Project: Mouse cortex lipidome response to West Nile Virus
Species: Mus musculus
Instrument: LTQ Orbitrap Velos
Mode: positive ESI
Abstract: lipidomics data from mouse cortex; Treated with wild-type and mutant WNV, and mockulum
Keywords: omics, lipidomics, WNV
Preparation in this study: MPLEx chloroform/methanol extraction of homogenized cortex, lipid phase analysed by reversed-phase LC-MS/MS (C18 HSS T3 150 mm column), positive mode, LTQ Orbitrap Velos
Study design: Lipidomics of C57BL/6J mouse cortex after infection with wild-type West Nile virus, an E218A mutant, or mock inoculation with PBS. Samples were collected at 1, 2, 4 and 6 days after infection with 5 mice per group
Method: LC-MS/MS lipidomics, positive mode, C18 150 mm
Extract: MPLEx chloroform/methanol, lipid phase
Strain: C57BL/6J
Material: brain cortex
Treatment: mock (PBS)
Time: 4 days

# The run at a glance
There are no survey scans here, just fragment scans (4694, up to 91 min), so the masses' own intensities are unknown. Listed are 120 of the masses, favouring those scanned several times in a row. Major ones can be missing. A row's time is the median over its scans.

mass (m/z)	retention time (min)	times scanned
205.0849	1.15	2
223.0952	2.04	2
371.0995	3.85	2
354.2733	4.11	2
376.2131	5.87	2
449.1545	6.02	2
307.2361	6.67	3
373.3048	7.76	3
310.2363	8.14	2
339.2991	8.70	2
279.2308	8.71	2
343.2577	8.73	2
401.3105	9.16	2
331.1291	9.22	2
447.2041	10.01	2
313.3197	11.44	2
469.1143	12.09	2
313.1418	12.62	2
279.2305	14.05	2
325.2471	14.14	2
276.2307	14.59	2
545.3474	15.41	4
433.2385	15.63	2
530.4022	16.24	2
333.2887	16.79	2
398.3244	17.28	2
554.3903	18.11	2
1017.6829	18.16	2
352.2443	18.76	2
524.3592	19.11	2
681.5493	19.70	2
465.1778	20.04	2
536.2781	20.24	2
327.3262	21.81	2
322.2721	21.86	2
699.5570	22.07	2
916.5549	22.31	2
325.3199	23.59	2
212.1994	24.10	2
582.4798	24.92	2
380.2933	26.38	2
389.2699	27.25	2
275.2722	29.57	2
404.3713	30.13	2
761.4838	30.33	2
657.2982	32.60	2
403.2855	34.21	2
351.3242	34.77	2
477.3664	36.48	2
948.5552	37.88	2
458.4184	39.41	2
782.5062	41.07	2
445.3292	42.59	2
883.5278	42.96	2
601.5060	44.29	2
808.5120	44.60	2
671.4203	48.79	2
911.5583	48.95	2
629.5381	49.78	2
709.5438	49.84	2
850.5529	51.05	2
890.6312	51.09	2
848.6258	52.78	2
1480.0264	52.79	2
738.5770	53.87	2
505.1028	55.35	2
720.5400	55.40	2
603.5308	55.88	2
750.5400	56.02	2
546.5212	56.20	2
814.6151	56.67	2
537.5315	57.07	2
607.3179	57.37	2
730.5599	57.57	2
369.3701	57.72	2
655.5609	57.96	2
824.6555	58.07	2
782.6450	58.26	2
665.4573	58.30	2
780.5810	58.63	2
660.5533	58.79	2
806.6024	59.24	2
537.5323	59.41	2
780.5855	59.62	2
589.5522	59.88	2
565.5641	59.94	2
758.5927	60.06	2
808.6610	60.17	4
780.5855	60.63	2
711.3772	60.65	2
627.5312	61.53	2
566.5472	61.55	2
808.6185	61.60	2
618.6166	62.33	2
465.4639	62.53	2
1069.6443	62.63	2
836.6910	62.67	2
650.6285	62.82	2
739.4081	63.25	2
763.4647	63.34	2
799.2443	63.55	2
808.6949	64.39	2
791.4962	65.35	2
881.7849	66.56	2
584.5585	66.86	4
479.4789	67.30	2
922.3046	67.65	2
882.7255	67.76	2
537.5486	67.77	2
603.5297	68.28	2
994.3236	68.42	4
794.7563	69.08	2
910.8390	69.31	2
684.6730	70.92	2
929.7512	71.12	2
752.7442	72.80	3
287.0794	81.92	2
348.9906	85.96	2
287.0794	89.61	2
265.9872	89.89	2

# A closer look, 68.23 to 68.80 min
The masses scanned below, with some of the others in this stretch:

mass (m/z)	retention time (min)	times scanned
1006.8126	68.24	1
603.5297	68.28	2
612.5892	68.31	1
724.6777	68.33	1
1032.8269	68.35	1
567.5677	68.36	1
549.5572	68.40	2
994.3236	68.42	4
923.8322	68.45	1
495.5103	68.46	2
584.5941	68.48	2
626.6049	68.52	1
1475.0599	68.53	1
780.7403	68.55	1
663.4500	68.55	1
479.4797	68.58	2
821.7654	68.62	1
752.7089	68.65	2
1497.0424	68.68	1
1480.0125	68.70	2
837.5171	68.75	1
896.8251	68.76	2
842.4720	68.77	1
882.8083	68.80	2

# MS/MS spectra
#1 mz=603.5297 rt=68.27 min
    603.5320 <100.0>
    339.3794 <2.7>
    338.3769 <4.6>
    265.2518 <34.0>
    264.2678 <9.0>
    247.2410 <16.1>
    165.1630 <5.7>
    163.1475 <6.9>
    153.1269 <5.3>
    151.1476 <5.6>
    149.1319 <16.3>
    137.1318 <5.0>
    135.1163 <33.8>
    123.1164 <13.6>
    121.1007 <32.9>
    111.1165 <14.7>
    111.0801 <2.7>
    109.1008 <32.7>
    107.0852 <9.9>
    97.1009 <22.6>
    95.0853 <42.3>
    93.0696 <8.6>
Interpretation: Likely formula C39H72O5 ([M+H-H2O]+, ion C39H71O4+). Likely class: Glycerolipids.
Fragment ions:
  93.0696 = C7H9+
  95.0853 = C7H11+
  97.1009 = C7H13+
  107.0852 = C8H11+
  109.1008 = C8H13+
  111.0801 = C7H11O+
  111.1165 = C8H15+
  121.1007 = C9H13+
  123.1164 = C9H15+
  135.1163 = C10H15+
  137.1318 = C10H17+
  149.1319 = C11H17+
  151.1476 = C11H19+
  153.1269 = C10H17O+
  163.1475 = C12H19+
  165.1630 = C12H21+
  247.2410 = C18H31+
  265.2518 = C18H33O+
  603.5320 = C39H71O4+ (precursor)

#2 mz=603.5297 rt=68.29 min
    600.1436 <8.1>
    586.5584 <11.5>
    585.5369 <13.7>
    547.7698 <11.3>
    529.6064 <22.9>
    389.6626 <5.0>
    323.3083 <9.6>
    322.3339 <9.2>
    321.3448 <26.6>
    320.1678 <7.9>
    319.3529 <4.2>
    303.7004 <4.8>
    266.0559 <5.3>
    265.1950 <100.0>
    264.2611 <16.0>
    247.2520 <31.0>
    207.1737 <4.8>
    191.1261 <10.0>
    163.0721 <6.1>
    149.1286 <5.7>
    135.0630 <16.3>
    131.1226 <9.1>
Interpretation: Ion formula C39H71O4+; adduct and structure open. A better scan would help confirm this.

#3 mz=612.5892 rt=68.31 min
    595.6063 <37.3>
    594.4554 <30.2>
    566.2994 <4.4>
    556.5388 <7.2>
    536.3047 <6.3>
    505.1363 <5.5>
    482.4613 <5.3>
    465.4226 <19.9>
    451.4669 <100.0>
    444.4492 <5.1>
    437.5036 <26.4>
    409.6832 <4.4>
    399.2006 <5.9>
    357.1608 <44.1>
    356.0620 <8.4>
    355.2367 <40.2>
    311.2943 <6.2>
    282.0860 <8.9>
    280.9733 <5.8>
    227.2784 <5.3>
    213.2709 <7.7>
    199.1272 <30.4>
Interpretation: Best ion formula, uncertain: C38H78NO4+. Some main peaks are unassigned, so the spectrum may be mixed.

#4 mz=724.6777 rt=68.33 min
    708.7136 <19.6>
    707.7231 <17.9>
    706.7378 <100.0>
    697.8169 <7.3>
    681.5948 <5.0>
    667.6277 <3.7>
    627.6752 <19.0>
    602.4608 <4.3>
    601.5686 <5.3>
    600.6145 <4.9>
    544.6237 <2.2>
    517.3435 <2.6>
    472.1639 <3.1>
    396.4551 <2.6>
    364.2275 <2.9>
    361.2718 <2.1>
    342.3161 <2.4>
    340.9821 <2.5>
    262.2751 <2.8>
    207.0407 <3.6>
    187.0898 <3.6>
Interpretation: Best ion formula, uncertain: C45H90NO5+.

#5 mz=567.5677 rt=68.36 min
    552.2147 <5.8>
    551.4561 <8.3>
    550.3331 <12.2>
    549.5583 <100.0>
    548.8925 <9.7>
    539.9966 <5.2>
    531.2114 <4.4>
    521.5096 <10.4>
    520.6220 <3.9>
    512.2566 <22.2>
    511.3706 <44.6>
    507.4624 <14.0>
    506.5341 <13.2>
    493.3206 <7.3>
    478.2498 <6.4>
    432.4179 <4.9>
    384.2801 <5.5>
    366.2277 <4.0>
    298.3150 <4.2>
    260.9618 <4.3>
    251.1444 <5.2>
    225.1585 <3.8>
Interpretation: Best ion formula, uncertain: C37H75O3+.

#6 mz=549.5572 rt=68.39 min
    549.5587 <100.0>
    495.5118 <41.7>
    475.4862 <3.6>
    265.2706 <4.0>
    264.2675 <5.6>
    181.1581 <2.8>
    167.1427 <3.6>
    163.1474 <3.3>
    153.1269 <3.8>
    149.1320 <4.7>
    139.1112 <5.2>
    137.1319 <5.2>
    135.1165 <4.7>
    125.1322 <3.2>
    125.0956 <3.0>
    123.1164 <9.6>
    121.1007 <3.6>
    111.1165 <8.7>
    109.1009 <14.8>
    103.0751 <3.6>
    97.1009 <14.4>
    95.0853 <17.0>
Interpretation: Best ion formula, uncertain: C37H73O2+. Another ion of the same compound would help confirm this.
Fragment ions:
  95.0853 = C7H11+
  97.1009 = C7H13+
  103.0751 = C5H11O2+
  109.1009 = C8H13+
  111.1165 = C8H15+
  121.1007 = C9H13+
  123.1164 = C9H15+
  125.0956 = C8H13O+
  125.1322 = C9H17+
  135.1165 = C10H15+
  137.1319 = C10H17+
  139.1112 = C9H15O+
  149.1320 = C11H17+
  153.1269 = C10H17O+
  163.1474 = C12H19+
  167.1427 = C11H19O+
  181.1581 = C12H21O+
  475.4862 = C33H63O+
  495.5118 = C33H67O2+
  549.5587 = C37H73O2+ (precursor)

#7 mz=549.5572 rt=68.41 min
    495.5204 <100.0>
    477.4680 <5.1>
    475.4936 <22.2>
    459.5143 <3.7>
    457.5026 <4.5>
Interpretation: Best ion formula, uncertain: C37H73O2+. A better scan would help confirm this.

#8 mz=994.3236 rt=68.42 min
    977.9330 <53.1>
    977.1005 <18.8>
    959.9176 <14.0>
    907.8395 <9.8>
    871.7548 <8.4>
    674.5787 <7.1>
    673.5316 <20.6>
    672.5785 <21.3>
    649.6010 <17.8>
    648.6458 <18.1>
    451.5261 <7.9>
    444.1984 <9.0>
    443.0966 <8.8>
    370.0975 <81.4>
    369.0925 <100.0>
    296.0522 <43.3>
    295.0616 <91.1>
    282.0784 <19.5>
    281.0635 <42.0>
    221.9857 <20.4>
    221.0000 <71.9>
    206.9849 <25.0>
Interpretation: Reads as siloxane background ion. A better scan would help confirm this.

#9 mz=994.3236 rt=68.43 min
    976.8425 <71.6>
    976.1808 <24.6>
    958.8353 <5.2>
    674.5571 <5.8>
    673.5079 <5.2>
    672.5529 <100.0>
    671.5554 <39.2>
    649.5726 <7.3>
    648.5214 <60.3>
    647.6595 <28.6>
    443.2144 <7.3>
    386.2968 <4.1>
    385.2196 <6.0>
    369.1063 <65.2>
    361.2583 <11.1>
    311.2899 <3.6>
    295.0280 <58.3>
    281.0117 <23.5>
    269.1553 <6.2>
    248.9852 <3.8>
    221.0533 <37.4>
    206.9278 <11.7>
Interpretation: Reads as siloxane background ion. A better scan would help confirm this.

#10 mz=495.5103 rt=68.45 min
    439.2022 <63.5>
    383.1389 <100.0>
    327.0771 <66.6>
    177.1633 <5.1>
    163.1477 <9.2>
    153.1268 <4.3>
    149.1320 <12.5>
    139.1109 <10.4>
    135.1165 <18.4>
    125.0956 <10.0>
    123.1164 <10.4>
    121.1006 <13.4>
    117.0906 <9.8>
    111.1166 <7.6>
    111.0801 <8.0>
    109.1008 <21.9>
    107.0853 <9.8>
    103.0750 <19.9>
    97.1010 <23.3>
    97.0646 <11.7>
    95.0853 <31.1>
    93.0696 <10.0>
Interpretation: Best ion formula, uncertain: C33H67O2+. Some main peaks are unassigned, so the spectrum may be mixed.

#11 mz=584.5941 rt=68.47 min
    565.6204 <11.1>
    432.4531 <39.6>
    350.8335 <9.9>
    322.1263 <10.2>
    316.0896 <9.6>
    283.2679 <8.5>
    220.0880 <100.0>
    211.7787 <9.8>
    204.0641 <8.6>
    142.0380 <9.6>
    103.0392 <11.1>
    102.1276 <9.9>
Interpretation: Low-mass fragments fit 103.0392 C4H7O3+, 102.1276 C6H16N+. No formula scored well. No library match.

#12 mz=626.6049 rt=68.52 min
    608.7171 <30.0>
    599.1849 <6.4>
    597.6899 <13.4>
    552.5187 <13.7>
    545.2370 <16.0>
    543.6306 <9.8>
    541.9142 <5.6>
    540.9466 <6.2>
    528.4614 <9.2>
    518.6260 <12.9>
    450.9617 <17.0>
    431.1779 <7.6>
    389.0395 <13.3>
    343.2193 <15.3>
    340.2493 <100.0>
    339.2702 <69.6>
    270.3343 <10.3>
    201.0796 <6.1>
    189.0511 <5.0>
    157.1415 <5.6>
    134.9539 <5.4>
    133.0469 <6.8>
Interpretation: Best ion formula, uncertain: C39H80NO4+. A better scan would help confirm this.

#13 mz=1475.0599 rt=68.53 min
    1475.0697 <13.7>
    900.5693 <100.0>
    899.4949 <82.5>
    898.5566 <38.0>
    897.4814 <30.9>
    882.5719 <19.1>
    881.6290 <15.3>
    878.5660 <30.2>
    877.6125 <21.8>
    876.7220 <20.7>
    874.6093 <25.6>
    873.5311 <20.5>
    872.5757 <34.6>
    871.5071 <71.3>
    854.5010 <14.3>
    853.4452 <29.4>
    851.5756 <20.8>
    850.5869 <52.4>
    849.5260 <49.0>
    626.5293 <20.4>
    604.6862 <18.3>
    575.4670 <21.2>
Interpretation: Best ion formula, uncertain: C81H154NO17P2+. Some main peaks are unassigned, so the spectrum may be mixed.

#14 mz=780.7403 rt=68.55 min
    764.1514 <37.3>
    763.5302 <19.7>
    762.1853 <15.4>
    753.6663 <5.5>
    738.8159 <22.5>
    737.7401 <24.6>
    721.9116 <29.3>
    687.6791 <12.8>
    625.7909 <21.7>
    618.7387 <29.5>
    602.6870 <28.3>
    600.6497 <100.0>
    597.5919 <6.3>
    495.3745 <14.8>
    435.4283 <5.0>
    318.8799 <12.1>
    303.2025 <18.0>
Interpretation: Best ion formula, uncertain: C49H98NO5+. A better scan would help confirm this.

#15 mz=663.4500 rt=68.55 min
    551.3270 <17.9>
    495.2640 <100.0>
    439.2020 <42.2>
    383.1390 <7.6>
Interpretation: Tris(2,4-di-tert-butylphenyl)phosphate, C42H63O4P, [M+H]+, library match (level 2). SMILES CC(C)(C)c1ccc(OP(=O)(Oc2ccc(C(C)(C)C)cc2C(C)(C)C)Oc2ccc(C(C)(C)C)cc2C(C)(C)C)c(C(C)(C)C)c1. (Organic acids and derivatives / Organic phosphoric acids and derivatives).
Fragment ions:
  383.1390 = C22H24O4P+
  439.2020 = C26H32O4P+
  495.2640 = C30H40O4P+
  551.3270 = C34H48O4P+

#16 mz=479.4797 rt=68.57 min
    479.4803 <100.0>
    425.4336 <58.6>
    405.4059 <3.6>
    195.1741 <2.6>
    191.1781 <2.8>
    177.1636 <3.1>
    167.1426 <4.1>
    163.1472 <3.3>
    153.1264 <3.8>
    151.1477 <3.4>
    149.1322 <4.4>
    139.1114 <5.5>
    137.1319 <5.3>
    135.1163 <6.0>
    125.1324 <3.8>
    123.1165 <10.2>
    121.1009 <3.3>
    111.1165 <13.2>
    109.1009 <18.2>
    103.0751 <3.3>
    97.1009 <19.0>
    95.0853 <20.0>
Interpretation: Best ion formula, uncertain: C32H63O2+.
Fragment ions:
  95.0853 = C7H11+
  97.1009 = C7H13+
  103.0751 = C5H11O2+
  109.1009 = C8H13+
  111.1165 = C8H15+
  121.1009 = C9H13+
  123.1165 = C9H15+
  125.1324 = C9H17+
  135.1163 = C10H15+
  137.1319 = C10H17+
  139.1114 = C9H15O+
  149.1322 = C11H17+
  151.1477 = C11H19+
  153.1264 = C10H17O+
  163.1472 = C12H19+
  167.1426 = C11H19O+
  177.1636 = C13H21+
  191.1781 = C14H23+
  195.1741 = C13H23O+
  425.4336 = C28H57O2+
  479.4803 = C32H63O2+ (precursor)

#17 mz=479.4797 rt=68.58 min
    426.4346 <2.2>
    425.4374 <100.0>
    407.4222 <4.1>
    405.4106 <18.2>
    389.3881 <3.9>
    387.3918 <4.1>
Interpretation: Best ion formula, uncertain: C32H63O2+. A better scan would help confirm this.

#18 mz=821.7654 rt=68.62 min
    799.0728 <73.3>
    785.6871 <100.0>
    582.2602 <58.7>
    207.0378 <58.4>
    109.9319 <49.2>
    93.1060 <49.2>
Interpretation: Best ion formula, uncertain: C51H101N2O5+. Another ion of the same compound would help confirm this.

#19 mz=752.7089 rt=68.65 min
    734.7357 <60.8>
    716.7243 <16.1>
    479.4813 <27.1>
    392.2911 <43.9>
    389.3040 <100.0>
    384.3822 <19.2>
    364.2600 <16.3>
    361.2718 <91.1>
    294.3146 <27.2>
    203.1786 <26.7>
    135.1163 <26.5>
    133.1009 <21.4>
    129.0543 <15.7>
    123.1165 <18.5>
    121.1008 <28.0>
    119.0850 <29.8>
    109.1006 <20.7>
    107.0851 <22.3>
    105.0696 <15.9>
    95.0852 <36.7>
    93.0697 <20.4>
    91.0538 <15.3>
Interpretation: Best ion formula, uncertain: C47H94NO5+. A better scan would help confirm this.
Fragment ions:
  91.0538 = C7H7+
  93.0697 = C7H9+
  95.0852 = C7H11+
  105.0696 = C8H9+
  107.0851 = C8H11+
  109.1006 = C8H13+
  119.0850 = C9H11+
  121.1008 = C9H13+
  123.1165 = C9H15+
  129.0543 = C6H9O3+
  133.1009 = C10H13+
  135.1163 = C10H15+
  203.1786 = C15H23+
  294.3146 = C20H40N+
  361.2718 = C23H37O3+
  384.3822 = C24H50NO2+
  389.3040 = C25H41O3+
  479.4813 = C32H63O2+

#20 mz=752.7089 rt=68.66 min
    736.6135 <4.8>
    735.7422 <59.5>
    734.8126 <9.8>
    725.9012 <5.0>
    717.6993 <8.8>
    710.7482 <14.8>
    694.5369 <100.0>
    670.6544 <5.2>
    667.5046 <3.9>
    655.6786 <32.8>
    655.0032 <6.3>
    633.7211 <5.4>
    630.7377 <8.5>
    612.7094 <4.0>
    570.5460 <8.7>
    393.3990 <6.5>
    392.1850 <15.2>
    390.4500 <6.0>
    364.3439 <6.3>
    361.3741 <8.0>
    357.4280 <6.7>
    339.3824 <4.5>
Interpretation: Best ion formula, uncertain: C47H94NO5+.

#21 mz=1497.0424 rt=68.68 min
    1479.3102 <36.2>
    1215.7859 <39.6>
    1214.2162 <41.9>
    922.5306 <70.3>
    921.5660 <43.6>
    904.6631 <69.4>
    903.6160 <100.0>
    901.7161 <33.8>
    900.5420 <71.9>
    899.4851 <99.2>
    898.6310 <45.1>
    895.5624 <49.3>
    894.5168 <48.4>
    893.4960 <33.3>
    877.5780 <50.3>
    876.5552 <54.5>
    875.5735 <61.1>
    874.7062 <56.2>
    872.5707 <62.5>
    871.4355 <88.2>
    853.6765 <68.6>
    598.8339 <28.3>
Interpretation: Best ion formula, uncertain: C81H153NNaO17P2+. Another ion of the same compound would help confirm this. Some main peaks are unassigned, so the spectrum may be mixed.

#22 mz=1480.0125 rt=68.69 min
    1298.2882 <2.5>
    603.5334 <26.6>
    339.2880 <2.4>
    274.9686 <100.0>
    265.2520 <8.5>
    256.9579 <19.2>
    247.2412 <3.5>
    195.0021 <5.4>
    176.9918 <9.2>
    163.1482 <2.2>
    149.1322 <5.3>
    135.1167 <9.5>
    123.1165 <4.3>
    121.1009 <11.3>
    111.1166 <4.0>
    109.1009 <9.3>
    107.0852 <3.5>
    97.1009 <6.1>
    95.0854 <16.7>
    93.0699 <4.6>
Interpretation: Likely formula C81H150O17P2 ([M+Na]+, ion C81H150NaO17P2+). Likely class: Glycerophospholipids.
Fragment ions:
  93.0699 = C7H9+
  95.0854 = C7H11+
  97.1009 = C7H13+
  109.1009 = C8H13+
  121.1009 = C9H13+
  123.1165 = C9H15+
  135.1167 = C10H15+
  149.1322 = C11H17+
  176.9918 = C3H7NaO5P+
  195.0021 = C3H9NaO6P+
  256.9579 = C3H8NaO8P2+
  265.2520 = C18H33O+
  274.9686 = C3H10NaO9P2+

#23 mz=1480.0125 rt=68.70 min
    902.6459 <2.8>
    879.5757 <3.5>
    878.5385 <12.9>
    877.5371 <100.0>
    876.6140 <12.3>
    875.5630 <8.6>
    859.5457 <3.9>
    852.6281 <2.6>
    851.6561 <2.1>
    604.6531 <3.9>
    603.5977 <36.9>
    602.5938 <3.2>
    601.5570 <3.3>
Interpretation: Best ion formula, uncertain: C81H150NaO17P2+. A better scan would help confirm this. Some main peaks are unassigned, so the spectrum may be mixed.

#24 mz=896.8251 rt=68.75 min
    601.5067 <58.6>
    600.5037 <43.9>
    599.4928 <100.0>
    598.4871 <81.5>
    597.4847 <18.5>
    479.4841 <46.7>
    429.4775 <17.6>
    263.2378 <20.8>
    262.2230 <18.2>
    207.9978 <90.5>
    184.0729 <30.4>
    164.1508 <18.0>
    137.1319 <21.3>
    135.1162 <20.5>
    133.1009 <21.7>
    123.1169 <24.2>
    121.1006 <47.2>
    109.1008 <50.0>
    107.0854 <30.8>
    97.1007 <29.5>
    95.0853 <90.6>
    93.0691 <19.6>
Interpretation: Low-mass fragments fit 137.1319 C10H17+, 135.1162 C10H15+, 133.1009 C10H13+, 123.1169 C9H15+, 121.1006 C9H13+, 109.1008 C8H13+, 107.0854 C8H11+, 97.1007 C7H13+, 95.0853 C7H11+, 93.0691 C7H9+. No formula scored well. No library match.

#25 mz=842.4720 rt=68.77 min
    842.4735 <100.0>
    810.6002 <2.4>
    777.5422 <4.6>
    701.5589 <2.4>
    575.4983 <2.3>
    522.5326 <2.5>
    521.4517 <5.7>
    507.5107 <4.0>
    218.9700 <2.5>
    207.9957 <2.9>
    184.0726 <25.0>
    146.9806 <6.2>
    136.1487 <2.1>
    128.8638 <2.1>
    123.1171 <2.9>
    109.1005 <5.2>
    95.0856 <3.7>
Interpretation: Low-mass fragments fit 123.1171 C9H15+, 109.1005 C8H13+, 95.0856 C7H11+. No formula scored well. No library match.

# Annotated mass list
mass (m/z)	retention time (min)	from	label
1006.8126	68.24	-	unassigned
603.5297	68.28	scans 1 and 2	probably C39H72O5 [M+H-H2O]+
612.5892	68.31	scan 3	tentatively C38H78NO4+ (the spectrum may be mixed)
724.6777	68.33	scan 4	tentatively C45H90NO5+
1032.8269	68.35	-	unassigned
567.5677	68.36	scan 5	tentatively C37H75O3+
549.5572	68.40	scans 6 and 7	tentatively C37H73O2+
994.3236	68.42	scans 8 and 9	probably a siloxane background ion
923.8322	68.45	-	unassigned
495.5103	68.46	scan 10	tentatively C33H67O2+ (the spectrum may be mixed)
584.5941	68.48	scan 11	unassigned
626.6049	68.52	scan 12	tentatively C39H80NO4+
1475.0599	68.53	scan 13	tentatively C81H154NO17P2+ (the spectrum may be mixed)
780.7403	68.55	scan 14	tentatively C49H98NO5+
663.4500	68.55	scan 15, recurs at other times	putatively Tris(2,4-di-tert-butylphenyl)phosphate, C42H63O4P [M+H]+, usually a lab contaminant (perhaps background, or a peak's tail)
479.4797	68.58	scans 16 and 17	tentatively C32H63O2+
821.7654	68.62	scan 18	tentatively C51H101N2O5+
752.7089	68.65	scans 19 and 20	tentatively C47H94NO5+
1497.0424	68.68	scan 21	tentatively C81H153NNaO17P2+ (the spectrum may be mixed)
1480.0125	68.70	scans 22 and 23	probably C81H150O17P2 [M+Na]+
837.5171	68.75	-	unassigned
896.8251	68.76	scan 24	unassigned
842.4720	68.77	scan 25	unassigned
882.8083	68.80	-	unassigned